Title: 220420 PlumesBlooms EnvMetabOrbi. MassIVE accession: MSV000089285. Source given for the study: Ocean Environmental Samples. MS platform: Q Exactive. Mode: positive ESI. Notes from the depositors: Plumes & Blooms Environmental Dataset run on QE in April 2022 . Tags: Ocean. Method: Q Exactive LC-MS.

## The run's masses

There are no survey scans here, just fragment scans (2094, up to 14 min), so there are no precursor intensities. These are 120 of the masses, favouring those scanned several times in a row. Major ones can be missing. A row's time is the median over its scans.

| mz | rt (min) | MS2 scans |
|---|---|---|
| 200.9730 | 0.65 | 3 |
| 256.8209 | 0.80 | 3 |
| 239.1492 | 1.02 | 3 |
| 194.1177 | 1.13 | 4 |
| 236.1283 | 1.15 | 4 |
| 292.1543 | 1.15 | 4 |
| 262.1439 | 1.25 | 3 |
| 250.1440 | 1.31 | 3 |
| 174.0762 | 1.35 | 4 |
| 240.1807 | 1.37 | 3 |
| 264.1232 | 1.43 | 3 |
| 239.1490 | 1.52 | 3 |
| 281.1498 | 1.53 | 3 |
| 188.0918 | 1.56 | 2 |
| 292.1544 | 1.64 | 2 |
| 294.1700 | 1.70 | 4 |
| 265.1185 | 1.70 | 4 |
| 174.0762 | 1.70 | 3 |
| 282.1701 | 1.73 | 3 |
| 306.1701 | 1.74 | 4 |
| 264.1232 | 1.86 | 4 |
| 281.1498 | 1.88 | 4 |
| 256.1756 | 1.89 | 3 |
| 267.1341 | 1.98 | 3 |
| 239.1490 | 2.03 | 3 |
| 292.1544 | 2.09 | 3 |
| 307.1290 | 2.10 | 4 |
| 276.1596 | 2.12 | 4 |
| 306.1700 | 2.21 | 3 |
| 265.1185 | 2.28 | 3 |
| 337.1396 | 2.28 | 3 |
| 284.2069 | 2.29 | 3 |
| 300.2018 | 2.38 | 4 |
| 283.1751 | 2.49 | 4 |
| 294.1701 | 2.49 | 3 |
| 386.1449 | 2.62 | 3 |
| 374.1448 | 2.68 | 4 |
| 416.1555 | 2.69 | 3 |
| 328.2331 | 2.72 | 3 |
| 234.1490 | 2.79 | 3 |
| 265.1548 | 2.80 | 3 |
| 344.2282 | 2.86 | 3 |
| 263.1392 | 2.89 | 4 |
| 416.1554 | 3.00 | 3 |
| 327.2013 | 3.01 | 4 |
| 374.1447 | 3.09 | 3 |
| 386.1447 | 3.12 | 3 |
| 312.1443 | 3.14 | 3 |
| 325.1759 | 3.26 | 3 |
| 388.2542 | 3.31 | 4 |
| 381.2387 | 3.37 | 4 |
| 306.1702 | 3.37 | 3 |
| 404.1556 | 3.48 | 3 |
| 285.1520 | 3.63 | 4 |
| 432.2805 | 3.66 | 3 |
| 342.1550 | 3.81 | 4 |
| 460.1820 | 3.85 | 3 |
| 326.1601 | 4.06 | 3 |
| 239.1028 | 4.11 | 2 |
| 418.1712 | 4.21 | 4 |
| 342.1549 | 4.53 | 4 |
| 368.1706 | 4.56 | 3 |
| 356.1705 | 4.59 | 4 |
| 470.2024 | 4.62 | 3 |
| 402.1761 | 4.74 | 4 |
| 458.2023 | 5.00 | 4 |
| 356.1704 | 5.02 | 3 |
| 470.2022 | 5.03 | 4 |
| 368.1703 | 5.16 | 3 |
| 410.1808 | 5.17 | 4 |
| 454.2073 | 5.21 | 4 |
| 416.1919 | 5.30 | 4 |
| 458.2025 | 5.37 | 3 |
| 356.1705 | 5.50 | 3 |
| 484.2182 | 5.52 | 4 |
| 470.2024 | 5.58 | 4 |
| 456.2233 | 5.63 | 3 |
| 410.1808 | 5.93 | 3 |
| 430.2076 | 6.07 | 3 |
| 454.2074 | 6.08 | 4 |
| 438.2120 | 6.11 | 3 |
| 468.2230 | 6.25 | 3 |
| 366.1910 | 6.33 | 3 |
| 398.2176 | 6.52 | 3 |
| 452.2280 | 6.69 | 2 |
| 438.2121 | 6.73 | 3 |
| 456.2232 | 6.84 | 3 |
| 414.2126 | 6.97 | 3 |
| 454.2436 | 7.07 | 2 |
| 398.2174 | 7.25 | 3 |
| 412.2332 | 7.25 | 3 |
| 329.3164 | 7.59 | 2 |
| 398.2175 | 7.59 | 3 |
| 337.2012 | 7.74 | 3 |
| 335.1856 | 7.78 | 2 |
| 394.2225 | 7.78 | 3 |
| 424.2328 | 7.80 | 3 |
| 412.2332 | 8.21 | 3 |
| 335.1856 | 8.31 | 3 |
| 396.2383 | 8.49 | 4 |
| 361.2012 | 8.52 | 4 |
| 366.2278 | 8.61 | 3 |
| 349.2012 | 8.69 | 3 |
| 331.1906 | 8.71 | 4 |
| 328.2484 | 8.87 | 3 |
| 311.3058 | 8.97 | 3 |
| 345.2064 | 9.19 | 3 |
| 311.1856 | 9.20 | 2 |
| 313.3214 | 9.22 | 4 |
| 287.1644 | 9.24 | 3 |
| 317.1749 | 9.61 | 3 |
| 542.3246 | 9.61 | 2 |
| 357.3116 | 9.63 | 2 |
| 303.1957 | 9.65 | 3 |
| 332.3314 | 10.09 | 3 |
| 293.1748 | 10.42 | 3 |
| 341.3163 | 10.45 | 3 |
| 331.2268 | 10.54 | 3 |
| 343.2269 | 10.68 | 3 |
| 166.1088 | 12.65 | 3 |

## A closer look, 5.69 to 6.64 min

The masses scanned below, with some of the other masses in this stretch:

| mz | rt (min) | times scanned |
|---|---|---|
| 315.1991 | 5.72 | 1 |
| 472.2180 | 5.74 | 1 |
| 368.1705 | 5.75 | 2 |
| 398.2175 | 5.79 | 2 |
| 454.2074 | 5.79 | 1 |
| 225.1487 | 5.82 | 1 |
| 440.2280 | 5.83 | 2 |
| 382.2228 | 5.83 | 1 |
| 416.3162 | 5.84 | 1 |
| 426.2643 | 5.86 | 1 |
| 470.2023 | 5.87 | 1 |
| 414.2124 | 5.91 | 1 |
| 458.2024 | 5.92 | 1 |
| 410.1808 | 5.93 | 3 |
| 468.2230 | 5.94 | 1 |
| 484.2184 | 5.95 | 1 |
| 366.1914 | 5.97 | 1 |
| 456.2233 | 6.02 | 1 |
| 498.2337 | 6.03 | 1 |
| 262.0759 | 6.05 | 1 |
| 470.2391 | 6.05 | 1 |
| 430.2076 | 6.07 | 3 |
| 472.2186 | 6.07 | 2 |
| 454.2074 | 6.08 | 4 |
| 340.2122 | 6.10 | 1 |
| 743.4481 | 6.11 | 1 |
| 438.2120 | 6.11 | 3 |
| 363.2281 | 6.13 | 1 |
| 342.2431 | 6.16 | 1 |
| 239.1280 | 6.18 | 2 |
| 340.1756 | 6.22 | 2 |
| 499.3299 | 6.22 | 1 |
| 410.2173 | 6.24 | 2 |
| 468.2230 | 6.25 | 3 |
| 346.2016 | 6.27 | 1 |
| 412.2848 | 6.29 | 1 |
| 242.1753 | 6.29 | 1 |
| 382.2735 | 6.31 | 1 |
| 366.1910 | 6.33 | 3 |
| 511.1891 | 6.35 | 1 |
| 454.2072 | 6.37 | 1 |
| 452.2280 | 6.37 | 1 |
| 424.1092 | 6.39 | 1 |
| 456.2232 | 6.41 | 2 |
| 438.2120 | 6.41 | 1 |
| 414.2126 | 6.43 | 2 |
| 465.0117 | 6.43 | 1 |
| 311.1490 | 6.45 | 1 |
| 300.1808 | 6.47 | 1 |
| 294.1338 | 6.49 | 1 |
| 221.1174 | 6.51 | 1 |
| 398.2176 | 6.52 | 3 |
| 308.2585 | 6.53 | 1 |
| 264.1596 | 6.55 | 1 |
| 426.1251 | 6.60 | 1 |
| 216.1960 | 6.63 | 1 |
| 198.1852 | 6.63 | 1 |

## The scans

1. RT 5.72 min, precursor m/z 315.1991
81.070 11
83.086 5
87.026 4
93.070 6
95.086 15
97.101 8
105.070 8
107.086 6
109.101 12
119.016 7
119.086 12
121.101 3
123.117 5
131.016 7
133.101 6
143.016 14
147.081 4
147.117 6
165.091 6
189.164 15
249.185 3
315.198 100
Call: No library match. Formula candidates: C17H31O3S+ 0.54. Assuming C17H31O3S+: peaks explained: 249.185 C16H25O2+, 189.164 C14H21+, 165.091 C10H13O2+, 147.117 C11H15+, 147.081 C10H11O+, 143.016 C6H7O2S+, 131.016 C5H7O2S+, 123.117 C9H15+, 121.101 C9H13+, 119.086 C9H11+, 119.016 C4H7O2S+, 109.101 C8H13+, 107.086 C8H11+, 105.070 C8H9+, 97.101 C7H13+, 95.086 C7H11+, 93.070 C7H9+, 87.026 C4H7S+, 83.086 C6H11+, 81.070 C6H9+.

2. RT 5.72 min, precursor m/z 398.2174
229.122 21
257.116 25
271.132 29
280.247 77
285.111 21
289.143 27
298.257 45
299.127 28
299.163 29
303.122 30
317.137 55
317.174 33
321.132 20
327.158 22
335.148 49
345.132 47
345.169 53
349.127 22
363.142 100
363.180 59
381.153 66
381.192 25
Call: Likely formula C20H28O7 ([M+NH4]+, ion C20H32NO7+).

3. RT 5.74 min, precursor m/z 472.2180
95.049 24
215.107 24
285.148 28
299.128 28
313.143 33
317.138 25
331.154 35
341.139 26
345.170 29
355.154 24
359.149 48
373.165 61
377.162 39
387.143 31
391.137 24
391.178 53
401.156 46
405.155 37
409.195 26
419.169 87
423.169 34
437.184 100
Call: The ion is C22H34NO10+.
Peaks:
  405.155 = C21H25O8+
  387.143 = C21H23O7+
  373.165 = C21H25O6+
  359.149 = C20H23O6+
  355.154 = C21H23O5+
  345.170 = C20H25O5+
  341.139 = C20H21O5+
  331.154 = C19H23O5+
  313.143 = C19H21O4+
  215.107 = C14H15O2+
  95.049 = C6H7O+

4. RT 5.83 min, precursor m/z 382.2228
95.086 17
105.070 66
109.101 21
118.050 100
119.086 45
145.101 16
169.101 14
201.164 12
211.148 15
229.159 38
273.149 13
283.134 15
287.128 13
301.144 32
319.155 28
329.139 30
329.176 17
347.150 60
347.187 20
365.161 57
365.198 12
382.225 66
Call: The ion is C20H32NO6+. A better scan would help confirm this.
Peaks:
  382.225 = C20H32NO6+ precursor
  347.187 = C20H27O5+ (loss of H2O + NH3)
  329.176 = C20H25O4+ (loss of 2 H2O + NH3)
  319.155 = C18H23O5+
  301.144 = C18H21O4+
  287.128 = C17H19O4+
  283.134 = C18H19O3+
  273.149 = C17H21O3+
  229.159 = C16H21O+
  201.164 = C15H21+
  169.101 = C13H13+
  119.086 = C9H11+
  109.101 = C8H13+
  105.070 = C8H9+
  95.086 = C7H11+

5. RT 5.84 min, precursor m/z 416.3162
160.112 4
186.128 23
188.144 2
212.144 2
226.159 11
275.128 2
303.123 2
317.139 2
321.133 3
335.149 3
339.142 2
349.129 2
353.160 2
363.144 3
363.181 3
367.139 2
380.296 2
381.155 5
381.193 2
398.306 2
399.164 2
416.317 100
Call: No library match. Formula candidates: C26H42NO3+ 0.71. Assuming C26H42NO3+: assigned ions: 398.306 C26H40NO2+, 380.296 C26H38NO+, 226.159 C16H20N+, 212.144 C15H18N+, 188.144 C13H18N+, 186.128 C13H16N+, 160.112 C11H14N+.

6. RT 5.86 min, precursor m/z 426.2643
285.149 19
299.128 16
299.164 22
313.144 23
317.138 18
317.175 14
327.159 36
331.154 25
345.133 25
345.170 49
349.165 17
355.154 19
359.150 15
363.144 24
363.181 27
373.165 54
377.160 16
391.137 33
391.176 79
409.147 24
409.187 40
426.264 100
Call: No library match. No confident formula.

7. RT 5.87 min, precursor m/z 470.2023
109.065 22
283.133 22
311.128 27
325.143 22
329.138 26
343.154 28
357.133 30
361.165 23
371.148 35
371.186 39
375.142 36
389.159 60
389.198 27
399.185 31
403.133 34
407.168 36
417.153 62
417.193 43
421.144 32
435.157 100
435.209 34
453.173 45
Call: Likely formula C22H28O10 ([M+NH4]+, ion C22H32NO10+).

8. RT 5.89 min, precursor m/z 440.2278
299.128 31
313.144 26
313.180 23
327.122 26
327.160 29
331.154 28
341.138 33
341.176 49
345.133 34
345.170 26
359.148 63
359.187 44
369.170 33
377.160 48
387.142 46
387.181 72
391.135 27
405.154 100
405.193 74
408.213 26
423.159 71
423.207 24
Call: Likely formula C22H30O8 ([M+NH4]+, ion C22H34NO8+).
Peaks:
  387.181 = C22H27O6+ (loss of 2 H2O + NH3)
  377.160 = C20H25O7+
  369.170 = C22H25O5+
  359.187 = C21H27O5+
  359.148 = C20H23O6+
  345.170 = C20H25O5+
  345.133 = C19H21O6+
  341.176 = C21H25O4+
  341.138 = C20H21O5+
  331.154 = C19H23O5+
  327.160 = C20H23O4+
  327.122 = C19H19O5+
  313.180 = C20H25O3+
  313.144 = C19H21O4+

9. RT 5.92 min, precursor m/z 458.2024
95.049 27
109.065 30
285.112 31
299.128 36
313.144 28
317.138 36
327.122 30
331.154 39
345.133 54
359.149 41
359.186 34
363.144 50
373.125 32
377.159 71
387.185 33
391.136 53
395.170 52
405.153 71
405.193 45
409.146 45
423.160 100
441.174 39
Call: Likely formula C21H28O10 ([M+NH4]+, ion C21H32NO10+).
Peaks:
  395.170 = C20H27O8+ (loss of CH5NO2)
  377.159 = C20H25O7+
  363.144 = C19H23O7+
  359.149 = C20H23O6+
  345.133 = C19H21O6+
  331.154 = C19H23O5+
  327.122 = C19H19O5+
  317.138 = C18H21O5+
  313.144 = C19H21O4+
  299.128 = C18H19O4+
  109.065 = C7H9O+
  95.049 = C6H7O+

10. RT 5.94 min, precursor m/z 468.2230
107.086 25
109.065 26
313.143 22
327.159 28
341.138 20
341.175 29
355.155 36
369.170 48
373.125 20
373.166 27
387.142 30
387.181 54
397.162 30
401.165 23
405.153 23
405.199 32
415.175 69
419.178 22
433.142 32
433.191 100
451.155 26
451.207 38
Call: The ion is C23H34NO9+.
Peaks:
  415.175 = C23H27O7+ (loss of 2 H2O + NH3)
  405.199 = C18H31NO9+•
  387.181 = C22H27O6+
  373.166 = C21H25O6+
  369.170 = C22H25O5+
  355.155 = C21H23O5+
  341.175 = C21H25O4+
  341.138 = C20H21O5+
  327.159 = C20H23O4+
  109.065 = C7H9O+
  107.086 = C8H11+

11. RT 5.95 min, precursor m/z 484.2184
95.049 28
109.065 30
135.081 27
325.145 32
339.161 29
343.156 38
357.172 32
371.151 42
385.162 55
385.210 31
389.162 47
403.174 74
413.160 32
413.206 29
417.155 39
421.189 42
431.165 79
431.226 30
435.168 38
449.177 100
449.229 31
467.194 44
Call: The ion is C23H34NO10+. A better scan would help confirm this.

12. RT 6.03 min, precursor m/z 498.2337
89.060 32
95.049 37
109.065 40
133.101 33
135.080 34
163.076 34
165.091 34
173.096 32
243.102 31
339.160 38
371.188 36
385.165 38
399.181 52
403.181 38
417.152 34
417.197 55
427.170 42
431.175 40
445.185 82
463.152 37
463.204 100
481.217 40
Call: Likely formula C24H32O10 ([M+NH4]+, ion C24H36NO10+).
Peaks:
  445.185 = C24H29O8+ (loss of 2 H2O + NH3)
  399.181 = C23H27O6+
  385.165 = C22H25O6+
  339.160 = C21H23O4+
  243.102 = C15H15O3+
  173.096 = C12H13O+
  165.091 = C10H13O2+
  163.076 = C10H11O2+
  135.080 = C9H11O+
  109.065 = C7H9O+
  95.049 = C6H7O+
  89.060 = C4H9O2+

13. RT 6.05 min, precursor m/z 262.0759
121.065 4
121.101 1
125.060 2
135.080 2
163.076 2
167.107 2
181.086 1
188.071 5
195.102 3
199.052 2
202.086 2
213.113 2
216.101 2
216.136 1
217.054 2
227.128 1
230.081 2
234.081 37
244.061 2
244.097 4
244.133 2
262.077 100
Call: Reads as metal adduct ion.

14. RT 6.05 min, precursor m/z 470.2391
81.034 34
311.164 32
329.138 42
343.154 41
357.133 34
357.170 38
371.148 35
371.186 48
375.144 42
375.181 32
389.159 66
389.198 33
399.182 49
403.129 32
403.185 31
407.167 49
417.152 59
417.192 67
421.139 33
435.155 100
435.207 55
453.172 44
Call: The ion is C23H36NO9+.
Peaks:
  417.192 = C23H29O7+ (loss of 2 H2O + NH3)
  403.185 = C18H29NO9+•
  399.182 = C23H27O6+
  389.159 = C21H25O7+
  375.181 = C21H27O6+
  375.144 = C20H23O7+
  371.186 = C22H27O5+
  357.170 = C21H25O5+
  357.133 = C20H21O6+
  343.154 = C20H23O5+
  311.164 = C20H23O3+
  81.034 = C5H5O+

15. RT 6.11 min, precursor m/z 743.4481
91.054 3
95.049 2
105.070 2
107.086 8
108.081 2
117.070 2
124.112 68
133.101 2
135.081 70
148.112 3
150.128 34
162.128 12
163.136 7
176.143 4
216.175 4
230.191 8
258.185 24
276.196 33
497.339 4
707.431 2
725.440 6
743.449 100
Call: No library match. Formula candidates: C41H63N2O10+ 0.60. The first would be C41H62N2O10 as [M+H]+. Assuming C41H63N2O10+: fragments: 725.440 C41H61N2O9+, 497.339 C30H45N2O4+, 276.196 C17H26NO2+, 258.185 C17H24NO+, 230.191 C16H24N+, 216.175 C15H22N+, 176.143 C12H18N+, 162.128 C11H16N+, 150.128 C10H16N+, 148.112 C10H14N+, 135.081 C9H11O+, 124.112 C8H14N+, 107.086 C8H11+, 91.054 C7H7+.

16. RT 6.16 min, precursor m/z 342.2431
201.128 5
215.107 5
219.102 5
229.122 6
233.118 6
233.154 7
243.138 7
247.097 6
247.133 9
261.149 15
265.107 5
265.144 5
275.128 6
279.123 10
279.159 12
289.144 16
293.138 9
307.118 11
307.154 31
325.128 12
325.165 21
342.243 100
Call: Tentative composition C22H32NO2+.

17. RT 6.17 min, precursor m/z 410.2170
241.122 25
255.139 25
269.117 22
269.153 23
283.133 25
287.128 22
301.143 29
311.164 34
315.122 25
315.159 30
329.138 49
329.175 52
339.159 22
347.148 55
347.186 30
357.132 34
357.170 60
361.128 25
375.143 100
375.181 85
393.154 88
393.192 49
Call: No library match. No confident formula. Precursor loses H2O + NH3 to 375.181.

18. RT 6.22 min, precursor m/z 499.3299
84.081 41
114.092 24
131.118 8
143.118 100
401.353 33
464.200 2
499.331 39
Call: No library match. Formula candidates: C26H48N2O5P+ 0.33. Precursor loses H3PO4 to 401.353. By mass alone: 143.118 C7H15N2O+, 131.118 C6H15N2O+, 114.092 C6H12NO+, 84.081 C5H10N+. Possible markers: 84.081 (lysine or pipecolate immonium).

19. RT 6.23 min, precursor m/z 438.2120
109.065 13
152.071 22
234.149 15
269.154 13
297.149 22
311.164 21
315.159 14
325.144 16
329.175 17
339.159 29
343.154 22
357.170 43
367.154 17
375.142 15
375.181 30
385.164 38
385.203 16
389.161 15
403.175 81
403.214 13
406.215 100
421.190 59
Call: The ion is C22H32NO8+.
Peaks:
  403.175 = C22H27O7+ (loss of H2O + NH3)
  389.161 = C21H25O7+
  385.164 = C22H25O6+ (loss of 2 H2O + NH3)
  375.181 = C21H27O6+ (loss of CH5NO2)
  367.154 = C22H23O5+
  357.170 = C21H25O5+
  343.154 = C20H23O5+
  339.159 = C21H23O4+
  329.175 = C20H25O4+
  325.144 = C20H21O4+
  315.159 = C19H23O4+
  311.164 = C20H23O3+
  297.149 = C19H21O3+
  269.154 = C18H21O2+
  234.149 = C14H20NO2+
  152.071 = C8H10NO2+
  109.065 = C7H9O+

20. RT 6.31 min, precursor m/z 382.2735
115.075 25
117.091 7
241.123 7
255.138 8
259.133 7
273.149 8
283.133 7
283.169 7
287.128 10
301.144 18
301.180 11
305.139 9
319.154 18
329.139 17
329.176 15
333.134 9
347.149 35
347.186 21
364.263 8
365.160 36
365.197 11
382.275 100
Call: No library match. No confident formula. Precursor loses H2O to 364.263. By mass alone: 117.091 C6H13O2+, 115.075 C6H11O2+.

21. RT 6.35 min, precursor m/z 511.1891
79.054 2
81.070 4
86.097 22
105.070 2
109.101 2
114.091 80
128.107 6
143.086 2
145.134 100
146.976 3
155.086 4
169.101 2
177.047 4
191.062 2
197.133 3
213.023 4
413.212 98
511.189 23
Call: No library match. No confident formula. Precursor loses H3PO4 to 413.212. By mass alone: 145.134 C7H17N2O+, 128.107 C7H14NO+, 114.091 C6H12NO+, 86.097 C5H12N+. Possible markers: 86.097 (leucine or isoleucine immonium).

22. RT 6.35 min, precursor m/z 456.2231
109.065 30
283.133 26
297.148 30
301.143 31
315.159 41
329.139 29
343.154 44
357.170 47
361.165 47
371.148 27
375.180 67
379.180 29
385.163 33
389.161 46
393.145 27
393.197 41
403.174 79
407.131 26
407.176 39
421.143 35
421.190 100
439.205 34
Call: Likely formula C22H30O9 ([M+NH4]+, ion C22H34NO9+).
Peaks:
  389.161 = C21H25O7+
  375.180 = C21H27O6+
  371.148 = C21H23O6+
  361.165 = C20H25O6+
  357.170 = C21H25O5+
  343.154 = C20H23O5+
  329.139 = C19H21O5+
  315.159 = C19H23O4+
  297.148 = C19H21O3+
  109.065 = C7H9O+

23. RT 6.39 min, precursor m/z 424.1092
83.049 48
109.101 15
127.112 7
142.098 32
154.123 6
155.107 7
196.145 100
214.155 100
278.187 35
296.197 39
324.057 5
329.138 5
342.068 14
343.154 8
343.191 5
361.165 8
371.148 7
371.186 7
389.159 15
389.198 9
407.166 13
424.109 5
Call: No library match. Formula candidates: C19H23ClN3O4S+ 0.11. By mass alone: 155.107 C9H15O2+, 154.123 C9H16NO+, 142.098 C6H12N3O+, 127.112 C8H15O+, 109.101 C8H13+, 83.049 C5H7O+.

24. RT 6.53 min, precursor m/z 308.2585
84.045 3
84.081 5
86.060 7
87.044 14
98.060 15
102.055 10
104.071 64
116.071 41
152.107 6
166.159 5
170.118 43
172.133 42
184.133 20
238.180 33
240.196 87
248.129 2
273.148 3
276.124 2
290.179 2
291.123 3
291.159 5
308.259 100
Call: The ion is C19H34NO2+.
Peaks:
  308.259 = C19H34NO2+ precursor
  240.196 = C14H26NO2+ (loss of C5H8)
  238.180 = C14H24NO2+ (loss of C5H10)
  184.133 = C10H18NO2+
  172.133 = C9H18NO2+
  170.118 = C9H16NO2+
  166.159 = C11H20N+
  152.107 = C9H14NO+
  116.071 = C5H10NO2+
  104.071 = C4H10NO2+
  102.055 = C4H8NO2+
  98.060 = C5H8NO+
  87.044 = C4H7O2+
  86.060 = C4H8NO+
  84.081 = C5H10N+

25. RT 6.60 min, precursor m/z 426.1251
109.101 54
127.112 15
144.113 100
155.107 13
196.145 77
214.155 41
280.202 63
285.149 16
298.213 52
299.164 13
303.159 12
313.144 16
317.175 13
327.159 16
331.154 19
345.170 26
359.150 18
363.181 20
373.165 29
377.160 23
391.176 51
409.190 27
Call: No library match. No confident formula. By mass alone: 155.107 C9H15O2+, 144.113 C6H14N3O+, 127.112 C8H15O+, 109.101 C8H13+.

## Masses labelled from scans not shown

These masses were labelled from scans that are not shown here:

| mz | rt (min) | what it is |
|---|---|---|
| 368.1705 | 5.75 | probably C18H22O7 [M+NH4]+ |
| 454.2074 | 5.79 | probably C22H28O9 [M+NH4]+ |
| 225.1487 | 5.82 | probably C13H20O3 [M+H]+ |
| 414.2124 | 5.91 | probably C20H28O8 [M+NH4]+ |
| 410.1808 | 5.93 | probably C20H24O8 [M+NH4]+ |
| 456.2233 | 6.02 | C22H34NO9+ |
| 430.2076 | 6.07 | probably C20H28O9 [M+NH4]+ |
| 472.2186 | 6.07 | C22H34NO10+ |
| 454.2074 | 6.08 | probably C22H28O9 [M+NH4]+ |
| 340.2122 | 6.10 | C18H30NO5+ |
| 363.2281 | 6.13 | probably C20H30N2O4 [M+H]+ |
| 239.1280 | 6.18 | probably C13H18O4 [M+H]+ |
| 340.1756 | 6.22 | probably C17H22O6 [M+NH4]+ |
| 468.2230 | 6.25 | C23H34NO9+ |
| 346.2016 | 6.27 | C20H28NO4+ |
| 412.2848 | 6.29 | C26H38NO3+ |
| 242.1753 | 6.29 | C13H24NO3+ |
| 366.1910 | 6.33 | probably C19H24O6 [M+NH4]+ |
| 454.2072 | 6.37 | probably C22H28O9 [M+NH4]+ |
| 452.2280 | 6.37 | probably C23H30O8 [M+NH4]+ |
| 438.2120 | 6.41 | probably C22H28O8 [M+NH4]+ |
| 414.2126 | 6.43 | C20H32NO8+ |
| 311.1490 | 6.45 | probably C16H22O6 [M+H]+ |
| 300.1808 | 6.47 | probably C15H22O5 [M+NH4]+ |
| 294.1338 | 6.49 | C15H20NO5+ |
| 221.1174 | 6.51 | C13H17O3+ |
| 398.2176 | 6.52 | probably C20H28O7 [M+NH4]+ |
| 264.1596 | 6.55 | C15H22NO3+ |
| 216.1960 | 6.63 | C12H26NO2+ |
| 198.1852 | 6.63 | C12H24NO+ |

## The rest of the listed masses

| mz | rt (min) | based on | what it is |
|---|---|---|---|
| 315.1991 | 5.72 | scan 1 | no label |
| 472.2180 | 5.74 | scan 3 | C22H34NO10+ |
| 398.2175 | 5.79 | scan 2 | probably C20H28O7 [M+NH4]+ |
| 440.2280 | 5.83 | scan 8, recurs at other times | probably C22H30O8 [M+NH4]+ (perhaps background, or a peak's tail) |
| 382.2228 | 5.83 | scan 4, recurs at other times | probably C20H32NO6+ (perhaps background, or a peak's tail) |
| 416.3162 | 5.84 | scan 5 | no label |
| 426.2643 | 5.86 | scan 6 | no label |
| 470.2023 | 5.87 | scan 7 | probably C22H28O10 [M+NH4]+ |
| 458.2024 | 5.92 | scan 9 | probably C21H28O10 [M+NH4]+ |
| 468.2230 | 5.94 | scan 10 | C23H34NO9+ |
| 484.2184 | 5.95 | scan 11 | probably C23H34NO10+ |
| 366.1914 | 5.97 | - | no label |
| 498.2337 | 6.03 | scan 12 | probably C24H32O10 [M+NH4]+ |
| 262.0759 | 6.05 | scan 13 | probably a metal adduct ion |
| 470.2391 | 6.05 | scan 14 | C23H36NO9+ |
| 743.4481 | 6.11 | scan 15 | no label |
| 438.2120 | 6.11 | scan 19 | C22H32NO8+ |
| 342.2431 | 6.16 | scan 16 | tentatively C22H32NO2+ |
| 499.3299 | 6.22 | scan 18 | no label |
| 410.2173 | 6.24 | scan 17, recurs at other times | no label (perhaps background, or a peak's tail) |
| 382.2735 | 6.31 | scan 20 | no label |
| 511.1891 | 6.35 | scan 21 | no label |
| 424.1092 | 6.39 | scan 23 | no label |
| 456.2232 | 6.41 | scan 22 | probably C22H30O9 [M+NH4]+ |
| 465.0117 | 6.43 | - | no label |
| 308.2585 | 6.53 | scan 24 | C19H34NO2+ |
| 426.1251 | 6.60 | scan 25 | no label |